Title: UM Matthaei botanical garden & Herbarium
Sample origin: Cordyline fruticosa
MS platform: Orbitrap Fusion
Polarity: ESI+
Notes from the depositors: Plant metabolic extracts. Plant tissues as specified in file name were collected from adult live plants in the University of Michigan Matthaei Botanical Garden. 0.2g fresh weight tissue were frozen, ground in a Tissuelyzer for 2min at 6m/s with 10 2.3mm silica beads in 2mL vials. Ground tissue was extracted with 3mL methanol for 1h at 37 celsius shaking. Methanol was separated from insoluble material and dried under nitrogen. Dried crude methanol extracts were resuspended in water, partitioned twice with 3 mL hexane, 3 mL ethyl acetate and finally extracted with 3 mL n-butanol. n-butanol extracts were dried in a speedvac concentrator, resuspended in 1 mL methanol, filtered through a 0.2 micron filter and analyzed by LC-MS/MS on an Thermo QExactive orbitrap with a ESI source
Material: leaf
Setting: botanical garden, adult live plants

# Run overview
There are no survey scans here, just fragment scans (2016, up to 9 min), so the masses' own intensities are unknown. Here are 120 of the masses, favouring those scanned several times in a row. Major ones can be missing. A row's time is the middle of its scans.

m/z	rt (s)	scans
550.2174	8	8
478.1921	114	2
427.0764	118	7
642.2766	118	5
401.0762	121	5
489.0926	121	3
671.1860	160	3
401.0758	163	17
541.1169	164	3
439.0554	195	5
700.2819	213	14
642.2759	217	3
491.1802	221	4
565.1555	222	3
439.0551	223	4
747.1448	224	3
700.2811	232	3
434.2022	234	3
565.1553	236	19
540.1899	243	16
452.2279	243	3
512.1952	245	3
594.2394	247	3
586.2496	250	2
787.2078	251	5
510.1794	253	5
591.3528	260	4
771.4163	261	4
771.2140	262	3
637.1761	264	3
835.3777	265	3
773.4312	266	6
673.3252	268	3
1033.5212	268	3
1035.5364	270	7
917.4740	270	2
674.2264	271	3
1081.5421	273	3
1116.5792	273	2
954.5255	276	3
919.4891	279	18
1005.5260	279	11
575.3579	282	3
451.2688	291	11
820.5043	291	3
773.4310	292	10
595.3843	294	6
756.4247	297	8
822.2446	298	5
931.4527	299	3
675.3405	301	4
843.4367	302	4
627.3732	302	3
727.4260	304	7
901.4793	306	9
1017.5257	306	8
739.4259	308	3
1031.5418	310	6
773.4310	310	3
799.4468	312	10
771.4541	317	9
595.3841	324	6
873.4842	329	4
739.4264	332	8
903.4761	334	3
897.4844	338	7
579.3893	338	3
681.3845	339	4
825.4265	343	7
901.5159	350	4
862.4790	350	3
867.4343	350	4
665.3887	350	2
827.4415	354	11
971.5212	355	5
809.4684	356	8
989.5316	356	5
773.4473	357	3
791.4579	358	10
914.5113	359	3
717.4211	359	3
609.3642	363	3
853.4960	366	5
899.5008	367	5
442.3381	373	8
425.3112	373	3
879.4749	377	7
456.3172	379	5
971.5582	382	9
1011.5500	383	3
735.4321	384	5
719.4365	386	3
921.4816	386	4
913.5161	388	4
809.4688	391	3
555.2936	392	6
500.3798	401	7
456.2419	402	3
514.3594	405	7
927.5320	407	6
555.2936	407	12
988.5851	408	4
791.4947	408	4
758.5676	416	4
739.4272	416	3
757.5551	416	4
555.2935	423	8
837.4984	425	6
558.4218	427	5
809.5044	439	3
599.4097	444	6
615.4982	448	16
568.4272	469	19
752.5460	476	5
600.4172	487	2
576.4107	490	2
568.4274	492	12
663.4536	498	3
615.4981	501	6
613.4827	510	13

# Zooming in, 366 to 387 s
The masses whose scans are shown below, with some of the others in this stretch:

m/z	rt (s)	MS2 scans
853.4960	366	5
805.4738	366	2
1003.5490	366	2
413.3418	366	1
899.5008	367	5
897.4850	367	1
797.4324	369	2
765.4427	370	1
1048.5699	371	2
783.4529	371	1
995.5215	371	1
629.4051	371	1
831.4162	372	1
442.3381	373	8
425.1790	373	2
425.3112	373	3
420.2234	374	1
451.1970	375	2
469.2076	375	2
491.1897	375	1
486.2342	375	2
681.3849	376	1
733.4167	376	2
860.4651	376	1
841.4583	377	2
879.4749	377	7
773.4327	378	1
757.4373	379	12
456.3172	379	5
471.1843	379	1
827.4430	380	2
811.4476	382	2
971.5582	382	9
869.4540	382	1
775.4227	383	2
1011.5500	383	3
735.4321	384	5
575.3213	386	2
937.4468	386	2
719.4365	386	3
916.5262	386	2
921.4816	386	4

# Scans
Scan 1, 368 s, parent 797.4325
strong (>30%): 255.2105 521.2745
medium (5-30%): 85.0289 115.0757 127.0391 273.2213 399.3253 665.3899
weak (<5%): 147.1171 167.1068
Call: Likely formula C41H64O15 ([M+H]+, ion C41H65O15+). (p = 0.75).
Peak assignments:
- 665.3899 = C36H57O11+
- 521.2745 = C28H41O9+
- 399.3253 = C27H43O2+
- 273.2213 = C19H29O+
- 255.2105 = C19H27+
- 167.1068 = C10H15O2+
- 147.1171 = C11H15+
- 115.0757 = C6H11O2+
- 85.0289 = C4H5O2+

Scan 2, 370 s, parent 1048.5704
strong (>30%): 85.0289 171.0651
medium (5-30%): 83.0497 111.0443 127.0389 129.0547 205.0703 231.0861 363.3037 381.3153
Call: Likely formula C51H82O21 ([M+NH4]+, ion C51H86NO21+). (p = 0.90). Likely class: Steroids and steroid derivatives.
Peak assignments:
- 381.3153 = C27H41O+
- 363.3037 = C27H39+
- 231.0861 = C10H15O6+
- 205.0703 = C8H13O6+
- 171.0651 = C8H11O4+
- 129.0547 = C6H9O3+
- 111.0443 = C6H7O2+
- 85.0289 = C4H5O2+
- 83.0497 = C5H7O+

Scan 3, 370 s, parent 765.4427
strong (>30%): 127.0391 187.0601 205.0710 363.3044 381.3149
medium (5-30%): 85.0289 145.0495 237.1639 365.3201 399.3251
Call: Ion formula probably C41H65O13+. (p = 0.89). Likely class: Steroids and steroid derivatives.
Peak assignments:
- 399.3251 = C27H43O2+
- 381.3149 = C27H41O+
- 365.3201 = C27H41+
- 363.3044 = C27H39+
- 237.1639 = C18H21+
- 205.0710 = C8H13O6+
- 187.0601 = C8H11O5+
- 145.0495 = C6H9O4+
- 85.0289 = C4H5O2+

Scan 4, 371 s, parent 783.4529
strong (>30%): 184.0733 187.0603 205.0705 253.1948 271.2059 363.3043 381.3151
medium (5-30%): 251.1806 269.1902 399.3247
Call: Not annotated.

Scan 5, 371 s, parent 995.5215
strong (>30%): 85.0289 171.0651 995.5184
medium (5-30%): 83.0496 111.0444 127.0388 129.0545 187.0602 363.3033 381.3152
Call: Elutes with scan 2, and the two masses fit one molecule, C51H82O21, as [M+NH4]+ there and [M+H-2H2O]+ here. [M+H-2H2O]+ of C51H82O21; a weak lead is Chonglou Saponin VII, CC1CCC2(OC1)OC1CC3C4CC=C5CC(OC6OC(CO)C(OC7OC(C)C(OC8OC(C)C(O)C(O)C8O)C(O)C7O)C(O)C6OC6OC(C)C(O)C(O)C6O)CCC5(C)C4CCC3(C)C1(O)C2C or something close to it. (p = 0.58).
Peak assignments:
- 995.5184 = C51H79O19+ (precursor)
- 381.3152 = C27H41O+
- 363.3033 = C27H39+
- 187.0602 = C8H11O5+
- 171.0651 = C8H11O4+
- 129.0545 = C6H9O3+
- 111.0444 = C6H7O2+
- 85.0289 = C4H5O2+
- 83.0496 = C5H7O+

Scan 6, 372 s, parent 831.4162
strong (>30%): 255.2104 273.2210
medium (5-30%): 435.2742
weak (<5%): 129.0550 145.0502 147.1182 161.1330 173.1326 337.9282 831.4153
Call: Ion formula probably C42H64NaO15+. This scan alone may not settle the call. (p = 0.69).
Possible structures for C42H64O15 [M+Na]+ (probability):
- CC1(C(=O)O)CCC2(C)CCC3(C)C(=CC(=O)C4C5(C)CCC(OC6OC(CO)C(O)C(O)C6OC6OC(C(=O)O)C(O)C(O)C6O)C(C)(C)C5CCC43C)C2C1: 0.21
- other: 0.79
Peak assignments:
- 831.4153 = C42H64NaO15+ (precursor)
- 273.2210 = C19H29O+
- 255.2104 = C19H27+
- 173.1326 = C13H17+

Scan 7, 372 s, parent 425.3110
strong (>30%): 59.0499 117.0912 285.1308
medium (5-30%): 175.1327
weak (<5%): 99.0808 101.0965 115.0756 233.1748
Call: Likely PPG (7), CC(O)COC(C)COC(C)COC(C)COC(C)COC(C)COC(C)CO (C21H44O8, [M+H]+). (p = 0.89). Likely class: Organooxygen compounds.
Possible structures for C21H44O8 [M+H]+ (probability):
- PPG (7), CC(O)COC(C)COC(C)COC(C)COC(C)COC(C)COC(C)CO: 0.89
- other: 0.11
Peak assignments:
- 175.1327 = C9H19O3+
- 117.0912 = C6H13O2+
- 115.0756 = C6H11O2+
- 59.0499 = C3H7O+

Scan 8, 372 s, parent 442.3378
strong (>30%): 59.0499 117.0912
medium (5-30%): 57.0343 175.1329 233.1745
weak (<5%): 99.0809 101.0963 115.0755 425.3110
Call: Elutes with scan 7, and the two masses fit one molecule, C21H44O8, as [M+H]+ there and [M+NH4]+ here. Likely PPG (7), CC(O)COC(C)COC(C)COC(C)COC(C)COC(C)COC(C)CO (C21H44O8, [M+NH4]+). (p = 0.86). Likely class: Organooxygen compounds.
Possible structures for C21H44O8 [M+NH4]+ (probability):
- PPG (7), CC(O)COC(C)COC(C)COC(C)COC(C)COC(C)COC(C)CO: 0.86
- CC(O)COCC(C)OCC(C)OCC(C)OCC(C)OCC(C)OCC(C)O: 0.03
- other: 0.11
Peak assignments:
- 425.3110 = C21H45O8+ (loss of NH3)
- 233.1745 = C12H25O4+
- 175.1329 = C9H19O3+
- 117.0912 = C6H13O2+
- 115.0755 = C6H11O2+
- 59.0499 = C3H7O+
- 57.0343 = C3H5O+

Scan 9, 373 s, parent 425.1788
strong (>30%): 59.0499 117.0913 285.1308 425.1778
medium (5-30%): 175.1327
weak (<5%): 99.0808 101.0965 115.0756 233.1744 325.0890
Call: Likely formula C19H30O9 ([M+Na]+, ion C19H30NaO9+). This scan alone may not settle the call. (p = 0.89).
Possible structures for C19H30O9 [M+Na]+ (probability):
- C=CC(C)(CCC=C(C)C)OC1OC(COC(=O)CC(=O)O)C(O)C(O)C1O: 0.32
- CC(C)=CCCC(C)=CCOC1OC(COC(=O)CC(=O)O)C(O)C(O)C1O: 0.16
- other: 0.52
Peak assignments:
- 425.1778 = C19H30NaO9+ (precursor)
- 285.1308 = C12H22NaO6+
- 233.1744 = C12H25O4+
- 175.1327 = C9H19O3+
- 117.0913 = C6H13O2+
- 115.0756 = C6H11O2+
- 59.0499 = C3H7O+

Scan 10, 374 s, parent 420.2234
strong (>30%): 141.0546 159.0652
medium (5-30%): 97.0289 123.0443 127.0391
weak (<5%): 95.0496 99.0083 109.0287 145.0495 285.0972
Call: Appears at about the same time as scan 9, and the two masses fit one molecule, C19H30O9, as [M+Na]+ there and [M+NH4]+ here. So this ion is probably C19H34NO9+.
Possible structures for C19H30O9 [M+NH4]+ (probability):
- C=CC(C)(CCC=C(C)C)OC1OC(COC(=O)CC(=O)O)C(O)C(O)C1O: 0.36
- CC(C)=CCCC(C)=CCOC1OC(COC(=O)CC(=O)O)C(O)C(O)C1O: 0.27
- other: 0.37
Peak assignments:
- 159.0652 = C7H11O4+
- 145.0495 = C6H9O4+
- 141.0546 = C7H9O3+
- 123.0443 = C7H7O2+
- 109.0287 = C6H5O2+
- 97.0289 = C5H5O2+

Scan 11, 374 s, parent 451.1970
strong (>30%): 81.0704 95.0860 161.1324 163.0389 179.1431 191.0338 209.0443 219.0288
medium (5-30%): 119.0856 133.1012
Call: Ion formula probably C23H31O9+. (p = 0.77).
Peak assignments:
- 219.0288 = C11H7O5+
- 209.0443 = C10H9O5+
- 191.0338 = C10H7O4+
- 179.1431 = C12H19O+
- 163.0389 = C9H7O3+
- 161.1324 = C12H17+
- 133.1012 = C10H13+
- 119.0856 = C9H11+
- 95.0860 = C7H11+
- 81.0704 = C6H9+

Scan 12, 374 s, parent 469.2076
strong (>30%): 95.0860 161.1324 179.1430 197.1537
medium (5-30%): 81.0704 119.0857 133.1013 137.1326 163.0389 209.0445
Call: Ion formula probably C23H33O10+. Another ion of the same compound would help confirm this. (p = 0.68).
Peak assignments:
- 209.0445 = C10H9O5+
- 197.1537 = C12H21O2+
- 179.1430 = C12H19O+
- 163.0389 = C9H7O3+
- 161.1324 = C12H17+
- 137.1326 = C10H17+
- 133.1013 = C10H13+
- 119.0857 = C9H11+
- 95.0860 = C7H11+
- 81.0704 = C6H9+

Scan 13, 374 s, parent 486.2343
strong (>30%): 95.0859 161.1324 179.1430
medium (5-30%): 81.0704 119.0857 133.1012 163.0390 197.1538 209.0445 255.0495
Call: Candidate ion formulas, none certain: C23H36NO10+ 0.81. The first would be C23H32O10 as [M+NH4]+. Assuming C23H36NO10+: assigned ions: 255.0495 C11H11O7+, 209.0445 C10H9O5+, 197.1538 C12H21O2+, 179.1430 C12H19O+, 163.0390 C9H7O3+, 161.1324 C12H17+, 133.1012 C10H13+, 119.0857 C9H11+, 95.0859 C7H11+, 81.0704 C6H9+.

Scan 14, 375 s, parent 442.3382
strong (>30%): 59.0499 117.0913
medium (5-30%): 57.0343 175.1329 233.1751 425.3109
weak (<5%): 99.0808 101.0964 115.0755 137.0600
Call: Elutes with scan 7, and together they fit one molecule, C21H44O8, as [M+H]+ there and [M+NH4]+ here. Likely PPG (7), CC(O)COC(C)COC(C)COC(C)COC(C)COC(C)COC(C)CO (C21H44O8, [M+NH4]+). (p = 0.86). Likely class: Organooxygen compounds.
Possible structures for C21H44O8 [M+NH4]+ (probability):
- PPG (7), CC(O)COC(C)COC(C)COC(C)COC(C)COC(C)COC(C)CO: 0.86
- CC(O)COCC(C)OCC(C)OCC(C)OCC(C)OCC(C)OCC(C)O: 0.03
- other: 0.11
Peak assignments:
- 425.3109 = C21H45O8+ (loss of NH3)
- 233.1751 = C12H25O4+
- 175.1329 = C9H19O3+
- 117.0913 = C6H13O2+
- 115.0755 = C6H11O2+
- 59.0499 = C3H7O+
- 57.0343 = C3H5O+

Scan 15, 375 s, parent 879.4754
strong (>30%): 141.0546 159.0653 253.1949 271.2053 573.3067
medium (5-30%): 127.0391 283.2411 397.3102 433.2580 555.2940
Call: Ion formula probably C46H71O16+. This scan alone may not settle the call. (p = 0.77).
Peak assignments:
- 573.3067 = C32H45O9+
- 555.2940 = C32H43O8+
- 433.2580 = C25H37O6+
- 397.3102 = C27H41O2+
- 283.2411 = C21H31+
- 271.2053 = C19H27O+
- 253.1949 = C19H25+
- 159.0653 = C7H11O4+
- 141.0546 = C7H9O3+

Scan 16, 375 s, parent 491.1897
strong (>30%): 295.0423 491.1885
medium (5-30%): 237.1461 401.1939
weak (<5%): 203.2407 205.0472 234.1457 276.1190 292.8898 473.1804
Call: Ion formula probably C23H32NaO10+. (p = 0.51).
Peak assignments:
- 491.1885 = C23H32NaO10+ (precursor)
- 401.1939 = C21H30NaO6+ (loss of C2H2O4)
- 295.0423 = C11H12NaO8+
- 237.1461 = C12H22NaO3+

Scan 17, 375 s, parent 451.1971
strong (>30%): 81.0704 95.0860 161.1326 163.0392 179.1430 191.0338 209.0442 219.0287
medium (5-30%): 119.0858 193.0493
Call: Ion formula probably C23H31O9+. (p = 0.77).
Peak assignments:
- 219.0287 = C11H7O5+
- 209.0442 = C10H9O5+
- 193.0493 = C10H9O4+
- 191.0338 = C10H7O4+
- 179.1430 = C12H19O+
- 163.0392 = C9H7O3+
- 161.1326 = C12H17+
- 119.0858 = C9H11+
- 95.0860 = C7H11+
- 81.0704 = C6H9+

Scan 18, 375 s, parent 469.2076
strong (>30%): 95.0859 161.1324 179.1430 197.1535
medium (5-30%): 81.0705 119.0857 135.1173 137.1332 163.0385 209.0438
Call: Ion formula probably C23H33O10+. Another ion of the same compound would help confirm this. (p = 0.66).
Peak assignments:
- 209.0438 = C10H9O5+
- 197.1535 = C12H21O2+
- 179.1430 = C12H19O+
- 163.0385 = C9H7O3+
- 161.1324 = C12H17+
- 137.1332 = C10H17+
- 135.1173 = C10H15+
- 119.0857 = C9H11+
- 95.0859 = C7H11+
- 81.0705 = C6H9+

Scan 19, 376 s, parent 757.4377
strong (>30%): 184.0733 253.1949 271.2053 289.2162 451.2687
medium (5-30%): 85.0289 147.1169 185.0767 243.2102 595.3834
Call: Candidate ion formulas, none certain: C39H65O14+ 0.66. The first would be C39H64O14 as [M+H]+. Assuming C39H65O14+: fragments: 595.3834 C33H55O9+, 451.2687 C25H39O7+, 289.2162 C19H29O2+, 271.2053 C19H27O+, 253.1949 C19H25+, 243.2102 C18H27+, 147.1169 C11H15+, 85.0289 C4H5O2+. Losses from the precursor: C6H10O5 to 595.3834.

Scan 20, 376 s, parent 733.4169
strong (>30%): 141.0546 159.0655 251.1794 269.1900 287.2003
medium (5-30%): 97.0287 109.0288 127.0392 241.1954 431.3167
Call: Ion formula C40H61O12+; adduct and structure open. (p = 0.95). Likely class: Steroids and steroid derivatives.
Peak assignments:
- 431.3167 = C27H43O4+
- 287.2003 = C19H27O2+
- 269.1900 = C19H25O+
- 251.1794 = C19H23+
- 241.1954 = C18H25+
- 159.0655 = C7H11O4+
- 141.0546 = C7H9O3+
- 109.0288 = C6H5O2+
- 97.0287 = C5H5O2+

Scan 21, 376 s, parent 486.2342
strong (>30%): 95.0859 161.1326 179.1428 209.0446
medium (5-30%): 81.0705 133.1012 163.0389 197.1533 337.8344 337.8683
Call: Candidate ion formulas, none certain: C23H36NO10+ 0.68. The first would be C23H32O10 as [M+NH4]+. Assuming C23H36NO10+: fragments: 209.0446 C10H9O5+, 197.1533 C12H21O2+, 179.1428 C12H19O+, 163.0389 C9H7O3+, 161.1326 C12H17+, 133.1012 C10H13+, 95.0859 C7H11+, 81.0705 C6H9+.

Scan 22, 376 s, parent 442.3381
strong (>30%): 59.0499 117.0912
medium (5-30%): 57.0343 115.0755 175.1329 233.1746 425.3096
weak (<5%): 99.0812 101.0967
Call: Comes out with scan 7, and the two masses fit one molecule, C21H44O8, as [M+H]+ there and [M+NH4]+ here. Likely PPG (7), CC(O)COC(C)COC(C)COC(C)COC(C)COC(C)COC(C)CO (C21H44O8, [M+NH4]+). (p = 0.86). Likely class: Organooxygen compounds.
Possible structures for C21H44O8 [M+NH4]+ (probability):
- PPG (7), CC(O)COC(C)COC(C)COC(C)COC(C)COC(C)COC(C)CO: 0.86
- CC(O)COCC(C)OCC(C)OCC(C)OCC(C)OCC(C)OCC(C)O: 0.03
- other: 0.11
Peak assignments:
- 425.3096 = C21H45O8+ (loss of NH3)
- 233.1746 = C12H25O4+
- 175.1329 = C9H19O3+
- 117.0912 = C6H13O2+
- 115.0755 = C6H11O2+
- 59.0499 = C3H7O+
- 57.0343 = C3H5O+

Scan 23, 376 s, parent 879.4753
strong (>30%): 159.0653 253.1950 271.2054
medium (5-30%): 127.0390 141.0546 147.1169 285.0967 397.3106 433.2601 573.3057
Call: Ion formula probably C46H71O16+. This scan alone may not settle the call. (p = 0.78).
Peak assignments:
- 573.3057 = C32H45O9+
- 433.2601 = C25H37O6+
- 397.3106 = C27H41O2+
- 285.0967 = C13H17O7+
- 271.2054 = C19H27O+
- 253.1950 = C19H25+
- 159.0653 = C7H11O4+
- 147.1169 = C11H15+
- 141.0546 = C7H9O3+

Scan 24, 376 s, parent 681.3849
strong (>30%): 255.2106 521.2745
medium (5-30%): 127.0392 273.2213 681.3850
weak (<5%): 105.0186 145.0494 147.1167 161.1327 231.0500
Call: Likely formula C36H56O12 ([M+H]+, ion C36H57O12+). (p = 0.79).
Peak assignments:
- 681.3850 = C36H57O12+ (precursor)
- 521.2745 = C28H41O9+
- 273.2213 = C19H29O+
- 255.2106 = C19H27+
- 231.0500 = C9H11O7+
- 147.1167 = C11H15+

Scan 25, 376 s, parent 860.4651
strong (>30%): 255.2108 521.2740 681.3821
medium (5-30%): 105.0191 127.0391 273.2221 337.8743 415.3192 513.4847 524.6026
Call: Likely formula C42H66O17 ([M+NH4]+, ion C42H70NO17+). (p = 0.96).
Peak assignments:
- 681.3821 = C36H57O12+
- 521.2740 = C28H41O9+
- 415.3192 = C27H43O3+
- 273.2221 = C19H29O+
- 255.2108 = C19H27+
- 105.0191 = C3H5O4+

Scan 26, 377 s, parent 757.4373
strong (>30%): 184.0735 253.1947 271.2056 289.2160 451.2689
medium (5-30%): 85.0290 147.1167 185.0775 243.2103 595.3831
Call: Candidate ion formulas, none certain: C39H65O14+ 0.72. The first would be C39H64O14 as [M+H]+. Assuming C39H65O14+: peaks explained: 595.3831 C33H55O9+, 451.2689 C25H39O7+, 289.2160 C19H29O2+, 271.2056 C19H27O+, 253.1947 C19H25+, 243.2103 C18H27+, 147.1167 C11H15+, 85.0290 C4H5O2+. Losses from the precursor: C6H10O5 to 595.3831.

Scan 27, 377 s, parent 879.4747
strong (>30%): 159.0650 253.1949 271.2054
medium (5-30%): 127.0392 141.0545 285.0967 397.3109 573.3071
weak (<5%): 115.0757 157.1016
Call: Ion formula probably C46H71O16+. This scan alone may not settle the call. (p = 0.77).
Peak assignments:
- 573.3071 = C32H45O9+
- 397.3109 = C27H41O2+
- 285.0967 = C13H17O7+
- 271.2054 = C19H27O+
- 253.1949 = C19H25+
- 159.0650 = C7H11O4+
- 157.1016 = C12H13+
- 141.0545 = C7H9O3+
- 115.0757 = C6H11O2+

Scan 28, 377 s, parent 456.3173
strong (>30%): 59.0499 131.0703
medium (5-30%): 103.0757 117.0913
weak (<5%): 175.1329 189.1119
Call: Likely formula C21H42O9 ([M+NH4]+, ion C21H46NO9+). (p = 0.99). Likely class: Organooxygen compounds.
Possible structures for C21H42O9 [M+NH4]+ (probability):
- CC(O)COC(C)COC(C)COC(C)COC(C)COC(C)COC(C)C(=O)O (in silico): 0.15
- CC(O)COC(C)COC(C)COC(C)COC(C)COC(C)COCCC(=O)O: 0.05
- other: 0.80
Peak assignments:
- 189.1119 = C9H17O4+
- 131.0703 = C6H11O3+
- 117.0913 = C6H13O2+
- 103.0757 = C5H11O2+
- 59.0499 = C3H7O+

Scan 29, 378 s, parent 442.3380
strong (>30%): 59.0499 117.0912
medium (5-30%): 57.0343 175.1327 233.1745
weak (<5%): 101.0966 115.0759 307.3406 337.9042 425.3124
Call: Elutes with scan 7, and together they fit one molecule, C21H44O8, as [M+H]+ there and [M+NH4]+ here. Likely PPG (7), CC(O)COC(C)COC(C)COC(C)COC(C)COC(C)COC(C)CO (C21H44O8, [M+NH4]+). (p = 0.86). Likely class: Organooxygen compounds.
Possible structures for C21H44O8 [M+NH4]+ (probability):
- PPG (7), CC(O)COC(C)COC(C)COC(C)COC(C)COC(C)COC(C)CO: 0.86
- CC(O)COCC(C)OCC(C)OCC(C)OCC(C)OCC(C)OCC(C)O: 0.03
- other: 0.11
Peak assignments:
- 233.1745 = C12H25O4+
- 175.1327 = C9H19O3+
- 117.0912 = C6H13O2+
- 115.0759 = C6H11O2+
- 101.0966 = C6H13O+
- 59.0499 = C3H7O+
- 57.0343 = C3H5O+

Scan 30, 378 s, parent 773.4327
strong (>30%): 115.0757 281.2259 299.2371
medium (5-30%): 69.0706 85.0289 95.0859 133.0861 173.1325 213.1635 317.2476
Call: Likely formula C39H64O15 ([M+H]+, ion C39H65O15+). (p = 0.71). Likely class: Steroids and steroid derivatives.
Peak assignments:
- 317.2476 = C21H33O2+
- 299.2371 = C21H31O+
- 281.2259 = C21H29+
- 213.1635 = C16H21+
- 173.1325 = C13H17+
- 133.0861 = C6H13O3+
- 115.0757 = C6H11O2+
- 95.0859 = C7H11+
- 85.0289 = C4H5O2+
- 69.0706 = C5H9+

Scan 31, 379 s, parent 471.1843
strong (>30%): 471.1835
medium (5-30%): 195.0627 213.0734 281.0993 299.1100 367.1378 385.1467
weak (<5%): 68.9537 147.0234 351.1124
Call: Likely CC(O)CC(=O)OC(C)CC(=O)OC(C)CC(=O)OC(C)CC(=O)OC(C)CC(=O)O (C20H32O11, [M+Na]+). (p = 0.78). Likely class: Carboxylic acids and derivatives.
Possible structures for C20H32O11 [M+Na]+ (probability):
- CC(O)CC(=O)OC(C)CC(=O)OC(C)CC(=O)OC(C)CC(=O)OC(C)CC(=O)O: 0.78
- other: 0.22
Peak assignments:
- 471.1835 = C20H32NaO11+ (precursor)
- 385.1467 = C16H26NaO9+ (loss of C4H6O2)
- 299.1100 = C12H20NaO7+
- 281.0993 = C12H18NaO6+
- 213.0734 = C8H14NaO5+
- 195.0627 = C8H12NaO4+

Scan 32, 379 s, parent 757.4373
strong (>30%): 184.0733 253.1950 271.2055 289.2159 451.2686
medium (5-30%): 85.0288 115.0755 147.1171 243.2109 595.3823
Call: Candidate ion formulas, none certain: C39H65O14+ 0.66. The first would be C39H64O14 as [M+H]+. Assuming C39H65O14+: fragments: 595.3823 C33H55O9+, 451.2686 C25H39O7+, 289.2159 C19H29O2+, 271.2055 C19H27O+, 253.1950 C19H25+, 243.2109 C18H27+, 147.1171 C11H15+, 115.0755 C6H11O2+, 85.0288 C4H5O2+. Losses from the precursor: C6H10O5 to 595.3823.

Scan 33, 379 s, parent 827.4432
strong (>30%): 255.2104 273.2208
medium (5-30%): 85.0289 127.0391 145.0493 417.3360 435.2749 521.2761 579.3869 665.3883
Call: Likely formula C42H66O16 ([M+H]+, ion C42H67O16+). (p = 0.89).
Peak assignments:
- 665.3883 = C36H57O11+
- 579.3869 = C33H55O8+
- 521.2761 = C28H41O9+
- 435.2749 = C25H39O6+
- 417.3360 = C27H45O3+
- 273.2208 = C19H29O+
- 255.2104 = C19H27+
- 145.0493 = C6H9O4+
- 85.0289 = C4H5O2+

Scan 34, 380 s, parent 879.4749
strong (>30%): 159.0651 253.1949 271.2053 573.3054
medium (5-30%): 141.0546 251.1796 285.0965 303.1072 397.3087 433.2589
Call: Ion formula probably C46H71O16+. This scan alone may not settle the call. (p = 0.76).
Peak assignments:
- 573.3054 = C32H45O9+
- 433.2589 = C25H37O6+
- 397.3087 = C27H41O2+
- 303.1072 = C13H19O8+
- 285.0965 = C13H17O7+
- 271.2053 = C19H27O+
- 253.1949 = C19H25+
- 251.1796 = C19H23+
- 159.0651 = C7H11O4+
- 141.0546 = C7H9O3+

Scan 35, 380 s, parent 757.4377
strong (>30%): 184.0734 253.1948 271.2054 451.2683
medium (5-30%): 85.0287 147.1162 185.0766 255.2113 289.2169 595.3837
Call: Candidate ion formulas, none certain: C39H65O14+ 0.69. The first would be C39H64O14 as [M+H]+. Assuming C39H65O14+: fragments: 595.3837 C33H55O9+, 451.2683 C25H39O7+, 289.2169 C19H29O2+, 271.2054 C19H27O+, 255.2113 C19H27+, 253.1948 C19H25+, 147.1162 C11H15+, 85.0287 C4H5O2+. Losses from the precursor: C6H10O5 to 595.3837.

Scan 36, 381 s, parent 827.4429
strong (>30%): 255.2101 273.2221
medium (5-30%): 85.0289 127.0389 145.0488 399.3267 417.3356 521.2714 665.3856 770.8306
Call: Likely formula C42H66O16 ([M+H]+, ion C42H67O16+). (p = 0.87).
Peak assignments:
- 417.3356 = C27H45O3+
- 399.3267 = C27H43O2+
- 273.2221 = C19H29O+
- 255.2101 = C19H27+
- 145.0488 = C6H9O4+
- 85.0289 = C4H5O2+

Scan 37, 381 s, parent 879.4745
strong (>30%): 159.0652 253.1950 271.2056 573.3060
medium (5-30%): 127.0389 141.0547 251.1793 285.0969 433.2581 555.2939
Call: Ion formula probably C44H72NaO16+. This scan alone may not settle the call. (p = 0.55).
Peak assignments:
- 555.2939 = C30H44NaO8+
- 285.0969 = C13H17O7+
- 271.2056 = C19H27O+
- 253.1950 = C19H25+
- 251.1793 = C19H23+
- 159.0652 = C7H11O4+
- 141.0547 = C7H9O3+

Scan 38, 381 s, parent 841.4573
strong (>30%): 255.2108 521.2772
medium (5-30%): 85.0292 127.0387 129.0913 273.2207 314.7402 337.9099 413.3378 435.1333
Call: Likely formula C43H68O16 ([M+H]+, ion C43H69O16+). (p = 0.72).
Peak assignments:
- 521.2772 = C28H41O9+
- 435.1333 = C14H27O15+
- 273.2207 = C19H29O+
- 255.2108 = C19H27+
- 129.0913 = C7H13O2+
- 85.0292 = C4H5O2+

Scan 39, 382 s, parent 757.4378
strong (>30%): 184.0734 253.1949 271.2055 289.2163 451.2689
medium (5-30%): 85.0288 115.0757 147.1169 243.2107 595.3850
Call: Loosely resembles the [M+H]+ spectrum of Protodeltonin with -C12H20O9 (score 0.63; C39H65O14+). Candidate ion formulas, none certain: C39H65O14+ 0.72. The first would be C39H64O14 as [M+H]+. Assuming C39H65O14+: peaks explained: 595.3850 C33H55O9+, 451.2689 C25H39O7+, 289.2163 C19H29O2+, 271.2055 C19H27O+, 253.1949 C19H25+, 243.2107 C18H27+, 147.1169 C11H15+, 115.0757 C6H11O2+, 85.0288 C4H5O2+. Losses from the precursor: C6H10O5 to 595.3850.

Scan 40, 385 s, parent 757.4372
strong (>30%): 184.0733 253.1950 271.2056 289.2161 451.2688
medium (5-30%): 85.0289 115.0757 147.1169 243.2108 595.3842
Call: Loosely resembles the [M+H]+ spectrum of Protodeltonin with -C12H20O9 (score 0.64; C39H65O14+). Candidate ion formulas, none certain: C39H65O14+ 0.65. The first would be C39H64O14 as [M+H]+. Assuming C39H65O14+: assigned ions: 595.3842 C33H55O9+, 451.2688 C25H39O7+, 289.2161 C19H29O2+, 271.2056 C19H27O+, 253.1950 C19H25+, 243.2108 C18H27+, 147.1169 C11H15+, 115.0757 C6H11O2+, 85.0289 C4H5O2+. Losses from the precursor: C6H10O5 to 595.3842.

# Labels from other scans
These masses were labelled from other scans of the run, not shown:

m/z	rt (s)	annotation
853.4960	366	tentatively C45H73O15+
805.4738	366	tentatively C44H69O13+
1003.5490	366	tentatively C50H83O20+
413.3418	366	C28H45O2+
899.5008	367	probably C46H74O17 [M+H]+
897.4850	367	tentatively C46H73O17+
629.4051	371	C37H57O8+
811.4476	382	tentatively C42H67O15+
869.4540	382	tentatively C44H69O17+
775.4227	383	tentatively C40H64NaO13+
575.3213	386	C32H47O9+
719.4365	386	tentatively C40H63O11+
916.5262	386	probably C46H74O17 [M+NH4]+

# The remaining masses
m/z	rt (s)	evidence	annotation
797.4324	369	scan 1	probably C41H64O15 [M+H]+
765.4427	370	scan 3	tentatively C41H65O13+
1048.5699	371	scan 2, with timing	probably [M+NH4]+ of the molecule that gives 995.5215 (tentatively Chonglou Saponin VII or an isomer)
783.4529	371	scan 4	no label
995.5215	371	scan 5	tentatively Chonglou Saponin VII or an isomer, C51H82O21 [M+H-2H2O]+
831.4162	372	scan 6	tentatively C42H64NaO15+
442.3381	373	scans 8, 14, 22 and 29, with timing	probably [M+NH4]+ of the molecule that gives 425.3112 (likely PPG (7)), usually a lab contaminant
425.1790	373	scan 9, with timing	probably [M+Na]+ of the molecule that gives 420.2234 (C19H30O9)
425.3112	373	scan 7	likely PPG (7), C21H44O8 [M+H]+, usually a lab contaminant
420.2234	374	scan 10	probably C19H30O9 [M+NH4]+
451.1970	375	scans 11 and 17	tentatively C23H31O9+
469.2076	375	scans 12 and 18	tentatively C23H33O10+
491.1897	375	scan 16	tentatively C23H32NaO10+
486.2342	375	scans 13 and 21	no label
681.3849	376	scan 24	probably C36H56O12 [M+H]+
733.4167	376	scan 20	C40H61O12+
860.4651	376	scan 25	probably C42H66O17 [M+NH4]+
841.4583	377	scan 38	probably C43H68O16 [M+H]+
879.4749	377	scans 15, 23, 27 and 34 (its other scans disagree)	tentatively C46H71O16+
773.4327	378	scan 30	probably C39H64O15 [M+H]+
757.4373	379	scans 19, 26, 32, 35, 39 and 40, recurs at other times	no label (perhaps background, or a peak's tail)
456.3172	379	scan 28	probably C21H42O9 [M+NH4]+
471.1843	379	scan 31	likely CC(O)CC(=O)OC(C)CC(=O)OC(C)CC(=O)OC(C)CC(=O)OC(C)CC(=O)O, C20H32O11 [M+Na]+
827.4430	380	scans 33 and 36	probably C42H66O16 [M+H]+
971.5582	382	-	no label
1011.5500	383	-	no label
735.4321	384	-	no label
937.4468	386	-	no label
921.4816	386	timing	probably [M+Na]+ of the molecule that gives 916.5262 (C46H74O17)

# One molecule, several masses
- At 371 s, 2 masses probably come from one molecule, tentatively Chonglou Saponin VII or an isomer (C51H82O21): 995.5215 [M+H-2H2O]+ and 1048.5699 [M+NH4]+.
- At 373 s, 2 masses probably come from one molecule, likely PPG (7) (C21H44O8), usually a lab contaminant: 425.3112 [M+H]+ and 442.3381 [M+NH4]+.
- At 374 s, 2 masses probably come from one molecule, C19H30O9: 420.2234 [M+NH4]+ and 425.1790 [M+Na]+.
- At 386 s, 2 masses probably come from one molecule, C46H74O17: 916.5262 [M+NH4]+ and 921.4816 [M+Na]+.